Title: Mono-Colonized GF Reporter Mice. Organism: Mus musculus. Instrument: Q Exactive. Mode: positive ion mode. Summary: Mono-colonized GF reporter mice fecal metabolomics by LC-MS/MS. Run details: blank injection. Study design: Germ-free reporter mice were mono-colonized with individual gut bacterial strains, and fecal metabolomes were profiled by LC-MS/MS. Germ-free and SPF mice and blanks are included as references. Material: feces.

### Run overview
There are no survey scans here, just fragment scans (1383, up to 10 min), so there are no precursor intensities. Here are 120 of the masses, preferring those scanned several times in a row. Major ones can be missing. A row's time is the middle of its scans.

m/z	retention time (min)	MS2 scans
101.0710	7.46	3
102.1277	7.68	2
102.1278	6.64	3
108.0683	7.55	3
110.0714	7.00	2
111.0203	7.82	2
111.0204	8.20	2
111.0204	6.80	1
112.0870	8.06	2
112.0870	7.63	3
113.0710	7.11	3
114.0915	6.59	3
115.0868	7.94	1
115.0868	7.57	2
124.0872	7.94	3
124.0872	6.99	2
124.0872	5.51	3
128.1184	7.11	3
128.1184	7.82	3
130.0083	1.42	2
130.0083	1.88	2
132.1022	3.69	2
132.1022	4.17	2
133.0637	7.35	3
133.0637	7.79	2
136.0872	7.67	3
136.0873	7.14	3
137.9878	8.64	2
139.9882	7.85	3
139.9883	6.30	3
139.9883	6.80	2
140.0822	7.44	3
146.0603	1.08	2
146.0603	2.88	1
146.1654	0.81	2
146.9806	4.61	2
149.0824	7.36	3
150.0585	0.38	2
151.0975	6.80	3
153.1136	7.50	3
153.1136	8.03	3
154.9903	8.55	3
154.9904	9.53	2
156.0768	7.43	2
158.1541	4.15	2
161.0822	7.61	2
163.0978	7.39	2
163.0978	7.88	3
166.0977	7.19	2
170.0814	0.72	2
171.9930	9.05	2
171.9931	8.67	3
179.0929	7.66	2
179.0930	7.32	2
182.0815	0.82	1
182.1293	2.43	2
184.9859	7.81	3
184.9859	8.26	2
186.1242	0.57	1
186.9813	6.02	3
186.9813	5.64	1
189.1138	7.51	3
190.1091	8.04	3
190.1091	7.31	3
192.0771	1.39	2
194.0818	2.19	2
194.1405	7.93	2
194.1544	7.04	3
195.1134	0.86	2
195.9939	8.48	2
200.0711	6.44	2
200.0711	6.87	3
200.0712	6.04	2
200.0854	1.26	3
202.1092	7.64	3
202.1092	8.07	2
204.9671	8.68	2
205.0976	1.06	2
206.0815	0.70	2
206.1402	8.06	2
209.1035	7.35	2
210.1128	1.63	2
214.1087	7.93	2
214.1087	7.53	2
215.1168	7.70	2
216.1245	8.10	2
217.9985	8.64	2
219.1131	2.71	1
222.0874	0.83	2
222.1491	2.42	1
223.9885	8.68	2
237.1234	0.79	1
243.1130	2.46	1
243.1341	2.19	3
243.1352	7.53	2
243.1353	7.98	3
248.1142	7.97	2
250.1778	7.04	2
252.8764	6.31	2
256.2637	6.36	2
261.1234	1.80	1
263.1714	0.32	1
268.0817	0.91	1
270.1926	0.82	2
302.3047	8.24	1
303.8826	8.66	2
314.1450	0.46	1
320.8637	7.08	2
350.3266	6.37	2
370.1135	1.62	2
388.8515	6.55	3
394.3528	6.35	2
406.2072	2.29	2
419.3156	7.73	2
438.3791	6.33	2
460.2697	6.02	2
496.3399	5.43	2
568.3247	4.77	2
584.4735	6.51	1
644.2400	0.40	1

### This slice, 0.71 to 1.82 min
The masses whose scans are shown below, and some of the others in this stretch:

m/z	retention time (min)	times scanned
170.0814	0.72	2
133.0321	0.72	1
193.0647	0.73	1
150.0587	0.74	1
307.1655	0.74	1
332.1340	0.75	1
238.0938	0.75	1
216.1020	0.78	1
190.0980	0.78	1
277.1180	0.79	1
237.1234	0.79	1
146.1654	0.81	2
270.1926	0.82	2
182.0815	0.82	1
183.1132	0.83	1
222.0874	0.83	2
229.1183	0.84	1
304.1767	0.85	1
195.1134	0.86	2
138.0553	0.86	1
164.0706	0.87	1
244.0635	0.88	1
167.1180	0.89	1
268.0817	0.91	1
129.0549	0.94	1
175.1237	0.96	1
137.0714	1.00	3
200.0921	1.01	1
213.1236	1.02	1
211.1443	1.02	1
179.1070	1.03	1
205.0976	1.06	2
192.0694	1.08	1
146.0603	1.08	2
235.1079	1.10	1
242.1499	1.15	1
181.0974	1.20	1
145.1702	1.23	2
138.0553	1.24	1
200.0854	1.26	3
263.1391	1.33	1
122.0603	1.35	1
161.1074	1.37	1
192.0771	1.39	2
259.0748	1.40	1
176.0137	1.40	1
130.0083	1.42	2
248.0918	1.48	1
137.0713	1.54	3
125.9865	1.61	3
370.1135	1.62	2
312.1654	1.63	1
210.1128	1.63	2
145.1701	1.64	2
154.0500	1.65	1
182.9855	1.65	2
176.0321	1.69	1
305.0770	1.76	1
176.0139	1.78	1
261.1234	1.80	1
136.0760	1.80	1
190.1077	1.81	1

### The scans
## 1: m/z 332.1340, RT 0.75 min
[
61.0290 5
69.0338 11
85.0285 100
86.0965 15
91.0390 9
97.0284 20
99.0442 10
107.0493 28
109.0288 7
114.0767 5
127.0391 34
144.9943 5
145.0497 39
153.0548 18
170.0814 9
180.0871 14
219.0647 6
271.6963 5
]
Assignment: The ion is C14H22NO8+. Likely class: Organooxygen compounds.
Peaks:
219.0647 = C12H11O4+
180.0871 = C6H14NO5+
170.0814 = C8H12NO3+
153.0548 = C8H9O3+
145.0497 = C6H9O4+
127.0391 = C6H7O3+
109.0288 = C6H5O2+
107.0493 = C7H7O+
99.0442 = C5H7O2+
97.0284 = C5H5O2+
91.0390 = C3H7O3+
85.0285 = C4H5O2+
69.0338 = C4H5O+
61.0290 = C2H5O2+

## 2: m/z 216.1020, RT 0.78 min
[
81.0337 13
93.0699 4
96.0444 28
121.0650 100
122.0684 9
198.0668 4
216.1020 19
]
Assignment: Likely formula C13H13NO2 ([M+H]+, ion C13H14NO2+).
Peaks:
216.1020 = C13H14NO2+ precursor
121.0650 = C8H9O+ (loss of C5H5NO)
96.0444 = C5H6NO+
93.0699 = C7H9+
81.0337 = C5H5O+

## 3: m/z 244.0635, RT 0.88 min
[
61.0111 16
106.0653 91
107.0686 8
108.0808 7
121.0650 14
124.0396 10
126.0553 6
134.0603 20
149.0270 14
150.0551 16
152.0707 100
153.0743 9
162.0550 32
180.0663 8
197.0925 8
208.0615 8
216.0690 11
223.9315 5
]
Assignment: Ion formula probably C10H14NO4S+.
Peaks:
216.0690 = C9H14NO3S+ (loss of CO)
208.0615 = C10H10NO4+
180.0663 = C9H10NO3+ (loss of CH4OS)
162.0550 = C9H8NO2+
152.0707 = C8H10NO2+ (loss of C2H4O2S)
150.0551 = C8H8NO2+ (loss of C2H6O2S)
149.0270 = C5H9O3S+ (loss of C5H5NO)
134.0603 = C8H8NO+
126.0553 = C6H8NO2+
124.0396 = C6H6NO2+
121.0650 = C8H9O+
108.0808 = C7H10N+
106.0653 = C7H8N+
61.0111 = C2H5S+

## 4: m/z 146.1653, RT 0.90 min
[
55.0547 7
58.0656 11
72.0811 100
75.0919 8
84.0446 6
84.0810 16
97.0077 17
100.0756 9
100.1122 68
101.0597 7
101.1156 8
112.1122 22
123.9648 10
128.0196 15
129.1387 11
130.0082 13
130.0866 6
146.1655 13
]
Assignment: spermidine, NCCCCNCCCN; C7H19N3, [M+H]+. No standard was run. Likely class: Organonitrogen compounds.
Peaks:
146.1655 = C7H20N3+ precursor
129.1387 = C7H17N2+ (loss of NH3)
100.1122 = C6H14N+ (loss of CH6N2)
75.0919 = C3H11N2+ (loss of C4H9N)
72.0811 = C4H10N+ from *CCCCN
58.0656 = C3H8N+ (loss of C4H12N2)
55.0547 = C4H7+
Structure candidates for C7H19N3 [M+H]+, most likely first:
spermidine, NCCCCNCCCN 92%
other 8%

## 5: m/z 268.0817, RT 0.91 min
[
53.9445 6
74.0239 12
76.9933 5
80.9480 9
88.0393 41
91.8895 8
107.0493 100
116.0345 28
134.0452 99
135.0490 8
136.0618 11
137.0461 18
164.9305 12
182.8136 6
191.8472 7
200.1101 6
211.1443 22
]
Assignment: Tentative formulas, best first: C12H14NO6+ 0.87. Assuming C12H14NO6+: fragments: 134.0452 C4H8NO4+, 116.0345 C4H6NO3+, 107.0493 C7H7O+, 88.0393 C3H6NO2+, 74.0239 C2H4NO2+. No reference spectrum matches.

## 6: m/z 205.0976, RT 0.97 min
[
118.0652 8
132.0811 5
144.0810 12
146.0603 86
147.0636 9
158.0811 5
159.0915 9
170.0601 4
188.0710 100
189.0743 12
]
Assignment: Putatively Tryptophan (C11H12N2O2, [M+H]+): NC(Cc1c[nH]c2ccccc12)C(=O)O Alternative with the same formula: O=C(O)CNCc1c[nH]c2ccccc12. (Organoheterocyclic compounds / Indoles and derivatives).
Peaks:
188.0710 = C11H10NO2+ (loss of NH3)
170.0601 = C11H8NO+ (loss of H2O + NH3)
159.0915 = C10H11N2+ (loss of CH2O2)
146.0603 = C9H8NO+ (loss of C2H5NO)
144.0810 = C10H10N+ (loss of CH3NO2)
132.0811 = C9H10N+ (loss of C2H3NO2)
118.0652 = C8H8N+ (loss of C3H5NO2)

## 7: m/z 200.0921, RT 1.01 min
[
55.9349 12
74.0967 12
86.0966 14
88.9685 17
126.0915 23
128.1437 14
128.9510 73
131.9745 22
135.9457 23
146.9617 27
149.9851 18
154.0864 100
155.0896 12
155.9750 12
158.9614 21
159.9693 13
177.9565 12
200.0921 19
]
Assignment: The ion is C9H14NO4+. Another ion of the same compound would help confirm this. Much of the strong signal is not assigned to this ion.

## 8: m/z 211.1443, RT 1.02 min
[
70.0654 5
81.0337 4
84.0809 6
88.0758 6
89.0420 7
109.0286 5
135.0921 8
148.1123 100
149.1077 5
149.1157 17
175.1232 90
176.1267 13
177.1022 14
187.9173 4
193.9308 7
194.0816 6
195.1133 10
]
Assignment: The ion is C11H19N2O2+.
Peaks:
195.1133 = C10H15N2O2+ (loss of CH4)
177.1022 = C10H13N2O+
175.1232 = C11H15N2+ (loss of 2 H2O)
149.1077 = C9H13N2+ (loss of C2H6O2)
148.1123 = C10H14N+ (loss of CH5NO2)
135.0921 = C8H11N2+ (loss of C3H8O2)
109.0286 = C6H5O2+
88.0758 = C4H10NO+
84.0809 = C5H10N+
81.0337 = C5H5O+
70.0654 = C4H8N+

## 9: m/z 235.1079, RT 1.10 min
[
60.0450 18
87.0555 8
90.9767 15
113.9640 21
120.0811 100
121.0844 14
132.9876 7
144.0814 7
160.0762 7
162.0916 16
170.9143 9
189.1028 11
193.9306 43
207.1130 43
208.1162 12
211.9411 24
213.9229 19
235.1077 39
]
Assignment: Likely formula C12H14N2O3 ([M+H]+, ion C12H15N2O3+). Likely class: Carboxylic acids and derivatives.
Peaks:
235.1077 = C12H15N2O3+ precursor
207.1130 = C11H15N2O2+ (loss of CO)
189.1028 = C11H13N2O+ (loss of CH2O2)
162.0916 = C10H12NO+ (loss of C2H3NO2)
160.0762 = C10H10NO+ (loss of C2H5NO2)
144.0814 = C10H10N+ (loss of C2H5NO3)
120.0811 = C8H10N+
87.0555 = C3H7N2O+
60.0450 = C2H6NO+
Structure candidates, most likely first:
CYCLO(-PHE-SER), O=C1NC(Cc2ccccc2)C(=O)NC1CO as [M+H]+ 22%
Ser-phe, NC(CO)C(=O)NC(Cc1ccccc1)C(=O)O as [M+H-H2O]+ 4%
other 74%

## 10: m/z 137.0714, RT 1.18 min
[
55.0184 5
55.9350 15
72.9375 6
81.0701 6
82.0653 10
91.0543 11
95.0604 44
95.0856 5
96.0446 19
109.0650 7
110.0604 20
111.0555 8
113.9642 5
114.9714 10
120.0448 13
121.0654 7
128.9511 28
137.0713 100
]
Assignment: The ion is C7H9N2O+.
Peaks:
137.0713 = C7H9N2O+ precursor
120.0448 = C7H6NO+ (loss of NH3)
111.0555 = C5H7N2O+ (loss of C2H2)
110.0604 = C6H8NO+ (loss of HCN)
96.0446 = C5H6NO+ (loss of C2H3N)
95.0604 = C5H7N2+ (loss of C2H2O)
82.0653 = C5H8N+ (loss of C2HNO)
81.0701 = C6H9+ (loss of CN2O)
55.0184 = C3H3O+ (loss of C4H6N2)

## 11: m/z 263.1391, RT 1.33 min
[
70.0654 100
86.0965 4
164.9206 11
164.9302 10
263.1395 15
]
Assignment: Likely formula C14H18N2O3 ([M+H]+, ion C14H19N2O3+).
Peaks:
263.1395 = C14H19N2O3+ precursor
86.0965 = C5H12N+
70.0654 = C4H8N+
Structure candidates for C14H18N2O3 [M+H]+, most likely first:
Prolylyphenylalanine, O=C(O)C(Cc1ccccc1)NC(=O)C1CCCN1 46%
other 54%

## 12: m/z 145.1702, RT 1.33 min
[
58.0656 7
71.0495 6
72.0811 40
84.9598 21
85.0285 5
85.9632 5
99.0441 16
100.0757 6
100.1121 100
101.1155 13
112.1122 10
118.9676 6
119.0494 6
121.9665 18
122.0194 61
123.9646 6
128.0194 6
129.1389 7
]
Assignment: Likely formula C8H20N2 ([M+H]+, ion C8H21N2+). Likely class: Organonitrogen compounds.
Peaks:
129.1389 = C7H17N2+ (loss of CH4)
100.1121 = C6H14N+ (loss of C2H7N)
72.0811 = C4H10N+ (loss of C4H11N)
58.0656 = C3H8N+ (loss of C5H13N)

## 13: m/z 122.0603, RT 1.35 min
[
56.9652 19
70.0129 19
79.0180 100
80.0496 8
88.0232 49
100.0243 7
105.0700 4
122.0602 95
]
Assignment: The ion is C7H8NO+. Likely class: Benzene and substituted derivatives.
Peaks:
122.0602 = C7H8NO+ precursor
80.0496 = C5H6N+ (loss of C2H2O)
79.0180 = C5H3O+ (loss of C2H5N)

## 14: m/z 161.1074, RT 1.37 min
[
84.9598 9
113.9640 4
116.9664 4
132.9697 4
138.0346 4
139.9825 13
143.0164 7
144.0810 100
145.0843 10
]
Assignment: Likely formula C10H12N2 ([M+H]+, ion C10H13N2+). Likely class: Indoles and derivatives.
Peaks:
144.0810 = C10H10N+ (loss of NH3)
Structure candidates for C10H12N2 [M+H]+, most likely first:
Tryptamine, NCCc1c[nH]c2ccccc12 37%
1-(1H-indol-3-yl)ethanamine, CC(N)c1c[nH]c2ccccc12 3%
other 60%

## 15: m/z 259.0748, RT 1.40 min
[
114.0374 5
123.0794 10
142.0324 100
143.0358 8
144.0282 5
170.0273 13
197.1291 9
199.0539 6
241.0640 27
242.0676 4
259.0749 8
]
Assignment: Likely formula C10H14N2O4S ([M+H]+, ion C10H15N2O4S+). Likely class: Carboxylic acids and derivatives.
Peaks:
259.0749 = C10H15N2O4S+ precursor
241.0640 = C10H13N2O3S+ (loss of H2O)
199.0539 = C8H11N2O2S+ (loss of C2H4O2)
170.0273 = C7H8NO2S+ (loss of C3H7NO2)
142.0324 = C6H8NOS+
114.0374 = C5H8NS+

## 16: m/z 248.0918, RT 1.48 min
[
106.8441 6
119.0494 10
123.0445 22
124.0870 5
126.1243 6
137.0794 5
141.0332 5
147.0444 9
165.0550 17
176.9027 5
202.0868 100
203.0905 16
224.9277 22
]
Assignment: Likely formula C13H13NO4 ([M+H]+, ion C13H14NO4+).
Peaks:
202.0868 = C12H12NO2+ (loss of CH2O2)
165.0550 = C9H9O3+ (loss of C4H5NO)
147.0444 = C9H7O2+
123.0445 = C7H7O2+
119.0494 = C8H7O+
Structure candidates for C13H13NO4 [M+H]+, most likely first:
2-(but-2-ynoylamino)-3-(4-hydroxyphenyl)propanoic acid, CC#CC(=O)NC(Cc1ccc(O)cc1)C(=O)O 40%
other 60%

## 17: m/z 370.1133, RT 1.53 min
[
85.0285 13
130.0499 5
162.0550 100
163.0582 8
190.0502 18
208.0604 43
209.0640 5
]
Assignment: Likely formula C16H19NO9 ([M+H]+, ion C16H20NO9+).
Peaks:
208.0604 = C10H10NO4+
190.0502 = C10H8NO3+
162.0550 = C9H8NO2+
130.0499 = C5H8NO3+
85.0285 = C4H5O2+
Structure candidates for C16H19NO9 [M+H]+, most likely first:
7-hydroxy-2-oxindole-3-acetic acid beta-glucoside, O=C(O)CC1C(=O)Nc2c(OC3OC(CO)C(O)C(O)C3O)cccc21 14%
other 86%

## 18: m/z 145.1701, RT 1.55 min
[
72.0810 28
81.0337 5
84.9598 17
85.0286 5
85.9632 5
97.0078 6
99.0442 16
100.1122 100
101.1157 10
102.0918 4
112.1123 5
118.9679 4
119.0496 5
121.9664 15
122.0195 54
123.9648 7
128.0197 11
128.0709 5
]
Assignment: Likely formula C8H20N2 ([M+H]+, ion C8H21N2+). Likely class: Organonitrogen compounds.
Peaks:
100.1122 = C6H14N+ (loss of C2H7N)
72.0810 = C4H10N+ (loss of C4H11N)

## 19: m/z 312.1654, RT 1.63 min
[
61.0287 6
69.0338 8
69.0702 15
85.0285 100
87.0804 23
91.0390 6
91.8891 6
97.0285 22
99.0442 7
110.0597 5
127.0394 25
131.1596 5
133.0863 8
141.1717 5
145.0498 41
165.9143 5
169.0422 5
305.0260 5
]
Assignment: Likely formula C12H22O8 ([M+NH4]+, ion C12H26NO8+).
Peaks:
145.0498 = C6H9O4+
133.0863 = C6H13O3+
127.0394 = C6H7O3+
99.0442 = C5H7O2+
97.0285 = C5H5O2+
91.0390 = C3H7O3+
87.0804 = C5H11O+
85.0285 = C4H5O2+
69.0702 = C5H9+
69.0338 = C4H5O+
61.0287 = C2H5O2+

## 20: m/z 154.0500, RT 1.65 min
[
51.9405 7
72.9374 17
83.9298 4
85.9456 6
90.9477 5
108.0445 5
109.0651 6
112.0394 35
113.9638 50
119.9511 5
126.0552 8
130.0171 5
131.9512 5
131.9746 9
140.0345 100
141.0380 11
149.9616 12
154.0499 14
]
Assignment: Likely formula C7H7NO3 ([M+H]+, ion C7H8NO3+).
Peaks:
154.0499 = C7H8NO3+ precursor
140.0345 = C6H6NO3+ (loss of CH2)
126.0552 = C6H8NO2+ (loss of CO)
112.0394 = C5H6NO2+ (loss of C2H2O)
108.0445 = C6H6NO+ (loss of CH2O2)
Structure candidates for C7H7NO3 [M+H]+, most likely first:
methyl 5-hydroxypyridine-2-carboxylate, COC(=O)c1ccc(O)cn1 7%
methyl 3-hydroxypyridine-2-carboxylate, COC(=O)c1ncccc1O 5%
other 88%

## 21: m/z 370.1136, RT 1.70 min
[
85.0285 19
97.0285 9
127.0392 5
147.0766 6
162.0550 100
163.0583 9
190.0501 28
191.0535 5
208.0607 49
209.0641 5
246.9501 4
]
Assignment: Likely formula C16H19NO9 ([M+H]+, ion C16H20NO9+). Likely class: Indoles and derivatives.
Peaks:
208.0607 = C10H10NO4+
190.0501 = C10H8NO3+
162.0550 = C9H8NO2+
127.0392 = C6H7O3+
97.0285 = C5H5O2+
85.0285 = C4H5O2+
Structure candidates for C16H19NO9 [M+H]+, most likely first:
7-hydroxy-2-oxindole-3-acetic acid beta-glucoside, O=C(O)CC1C(=O)Nc2c(OC3OC(CO)C(O)C(O)C3O)cccc21 15%
other 85%

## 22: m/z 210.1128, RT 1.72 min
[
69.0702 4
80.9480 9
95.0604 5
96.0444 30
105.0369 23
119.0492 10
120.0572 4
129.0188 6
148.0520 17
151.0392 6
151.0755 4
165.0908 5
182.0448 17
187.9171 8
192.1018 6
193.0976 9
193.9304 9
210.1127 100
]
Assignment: Likely formula C11H15NO3 ([M+H]+, ion C11H16NO3+).

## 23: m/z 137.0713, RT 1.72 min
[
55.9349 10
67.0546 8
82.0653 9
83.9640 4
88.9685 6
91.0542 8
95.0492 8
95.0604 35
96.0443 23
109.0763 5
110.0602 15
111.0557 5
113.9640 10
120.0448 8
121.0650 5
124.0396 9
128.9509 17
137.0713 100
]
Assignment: The ion is C7H9N2O+.
Peaks:
137.0713 = C7H9N2O+ precursor
120.0448 = C7H6NO+ (loss of NH3)
111.0557 = C5H7N2O+ (loss of C2H2)
110.0602 = C6H8NO+ (loss of HCN)
109.0763 = C6H9N2+ (loss of CO)
96.0443 = C5H6NO+ (loss of C2H3N)
95.0604 = C5H7N2+ (loss of C2H2O)
95.0492 = C6H7O+ (loss of CH2N2)
82.0653 = C5H8N+ (loss of C2HNO)
67.0546 = C5H7+ (loss of C2H2N2O)

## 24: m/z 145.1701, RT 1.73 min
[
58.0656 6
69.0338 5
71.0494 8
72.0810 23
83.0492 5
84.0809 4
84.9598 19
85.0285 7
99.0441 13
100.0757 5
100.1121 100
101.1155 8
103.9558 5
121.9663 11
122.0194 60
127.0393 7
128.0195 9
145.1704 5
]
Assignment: Likely formula C8H20N2 ([M+H]+, ion C8H21N2+). Likely class: Organonitrogen compounds.
Peaks:
145.1704 = C8H21N2+ precursor
100.1121 = C6H14N+ (loss of C2H7N)
72.0810 = C4H10N+ (loss of C4H11N)
58.0656 = C3H8N+ (loss of C5H13N)

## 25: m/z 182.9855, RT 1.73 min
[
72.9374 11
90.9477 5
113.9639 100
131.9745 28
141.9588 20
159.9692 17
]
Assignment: Likely inorganic or metal-containing ion.

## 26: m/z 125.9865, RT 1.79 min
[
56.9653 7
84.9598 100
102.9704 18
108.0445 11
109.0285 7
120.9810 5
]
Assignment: Reads as calcium adduct ion (CaC3H4NO2+).

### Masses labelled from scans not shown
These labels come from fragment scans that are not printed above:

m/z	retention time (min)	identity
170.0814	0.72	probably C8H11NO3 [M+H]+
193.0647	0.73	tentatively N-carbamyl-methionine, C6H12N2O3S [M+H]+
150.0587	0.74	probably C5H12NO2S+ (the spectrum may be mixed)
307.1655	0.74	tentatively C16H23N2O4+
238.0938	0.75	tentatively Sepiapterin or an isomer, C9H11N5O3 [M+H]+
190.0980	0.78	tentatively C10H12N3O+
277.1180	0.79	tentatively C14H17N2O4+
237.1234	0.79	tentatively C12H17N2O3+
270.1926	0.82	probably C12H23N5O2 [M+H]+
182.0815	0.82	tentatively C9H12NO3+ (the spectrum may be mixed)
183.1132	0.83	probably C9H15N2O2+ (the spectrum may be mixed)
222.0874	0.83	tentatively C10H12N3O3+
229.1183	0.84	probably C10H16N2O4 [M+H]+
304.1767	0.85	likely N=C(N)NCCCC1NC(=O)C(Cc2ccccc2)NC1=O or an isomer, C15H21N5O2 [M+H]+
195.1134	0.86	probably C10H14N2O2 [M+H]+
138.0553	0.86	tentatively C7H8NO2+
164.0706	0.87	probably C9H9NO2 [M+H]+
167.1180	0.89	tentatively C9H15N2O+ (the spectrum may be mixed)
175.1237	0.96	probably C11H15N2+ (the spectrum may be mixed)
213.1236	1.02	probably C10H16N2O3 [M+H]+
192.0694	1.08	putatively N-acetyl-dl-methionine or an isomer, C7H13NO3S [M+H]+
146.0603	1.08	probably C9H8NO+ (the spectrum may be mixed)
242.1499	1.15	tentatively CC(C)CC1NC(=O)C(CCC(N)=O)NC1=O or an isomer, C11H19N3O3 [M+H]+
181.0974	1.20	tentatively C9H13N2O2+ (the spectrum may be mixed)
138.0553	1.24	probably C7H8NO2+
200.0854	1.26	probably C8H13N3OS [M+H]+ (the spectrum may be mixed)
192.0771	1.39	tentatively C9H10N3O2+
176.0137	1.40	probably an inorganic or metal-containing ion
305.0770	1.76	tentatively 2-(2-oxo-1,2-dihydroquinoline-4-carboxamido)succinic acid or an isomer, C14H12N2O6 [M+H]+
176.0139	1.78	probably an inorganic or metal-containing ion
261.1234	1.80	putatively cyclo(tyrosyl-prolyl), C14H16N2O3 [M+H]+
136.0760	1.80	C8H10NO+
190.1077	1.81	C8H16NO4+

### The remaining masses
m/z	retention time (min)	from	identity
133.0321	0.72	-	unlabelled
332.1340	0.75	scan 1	C14H22NO8+
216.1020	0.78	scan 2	probably C13H13NO2 [M+H]+
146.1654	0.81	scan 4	spermidine, C7H19N3 [M+H]+
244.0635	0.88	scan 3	tentatively C10H14NO4S+
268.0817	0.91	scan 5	unlabelled
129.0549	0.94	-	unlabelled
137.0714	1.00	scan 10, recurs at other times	C7H9N2O+ (perhaps background, or a peak's tail)
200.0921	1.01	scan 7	probably C9H14NO4+ (the spectrum may be mixed)
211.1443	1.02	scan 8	C11H19N2O2+
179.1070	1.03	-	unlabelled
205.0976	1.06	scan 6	putatively Tryptophan or an isomer, C11H12N2O2 [M+H]+
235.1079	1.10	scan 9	probably C12H14N2O3 [M+H]+
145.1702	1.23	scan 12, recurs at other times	probably C8H20N2 [M+H]+ (perhaps background, or a peak's tail)
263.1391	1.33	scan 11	probably C14H18N2O3 [M+H]+
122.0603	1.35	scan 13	C7H8NO+
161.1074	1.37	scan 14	probably C10H12N2 [M+H]+
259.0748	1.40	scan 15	probably C10H14N2O4S [M+H]+
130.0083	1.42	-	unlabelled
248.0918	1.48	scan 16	probably C13H13NO4 [M+H]+
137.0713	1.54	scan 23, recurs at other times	C7H9N2O+ (perhaps background, or a peak's tail)
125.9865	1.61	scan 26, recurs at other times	probably a calcium adduct ion (perhaps background, or a peak's tail)
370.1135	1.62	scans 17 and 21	probably C16H19NO9 [M+H]+
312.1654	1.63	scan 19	probably C12H22O8 [M+NH4]+
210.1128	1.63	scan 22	probably C11H15NO3 [M+H]+
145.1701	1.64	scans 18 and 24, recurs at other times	probably C8H20N2 [M+H]+ (perhaps background, or a peak's tail)
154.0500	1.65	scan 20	probably C7H7NO3 [M+H]+
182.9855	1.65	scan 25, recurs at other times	probably an inorganic or metal-containing ion (perhaps background, or a peak's tail)
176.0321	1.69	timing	probably [M+Na]+ of the molecule that gives 154.0500 (C7H7NO3)

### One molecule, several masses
- At 1.65 min, 2 masses probably come from one molecule, C7H7NO3: 154.0500 [M+H]+ and 176.0321 [M+Na]+.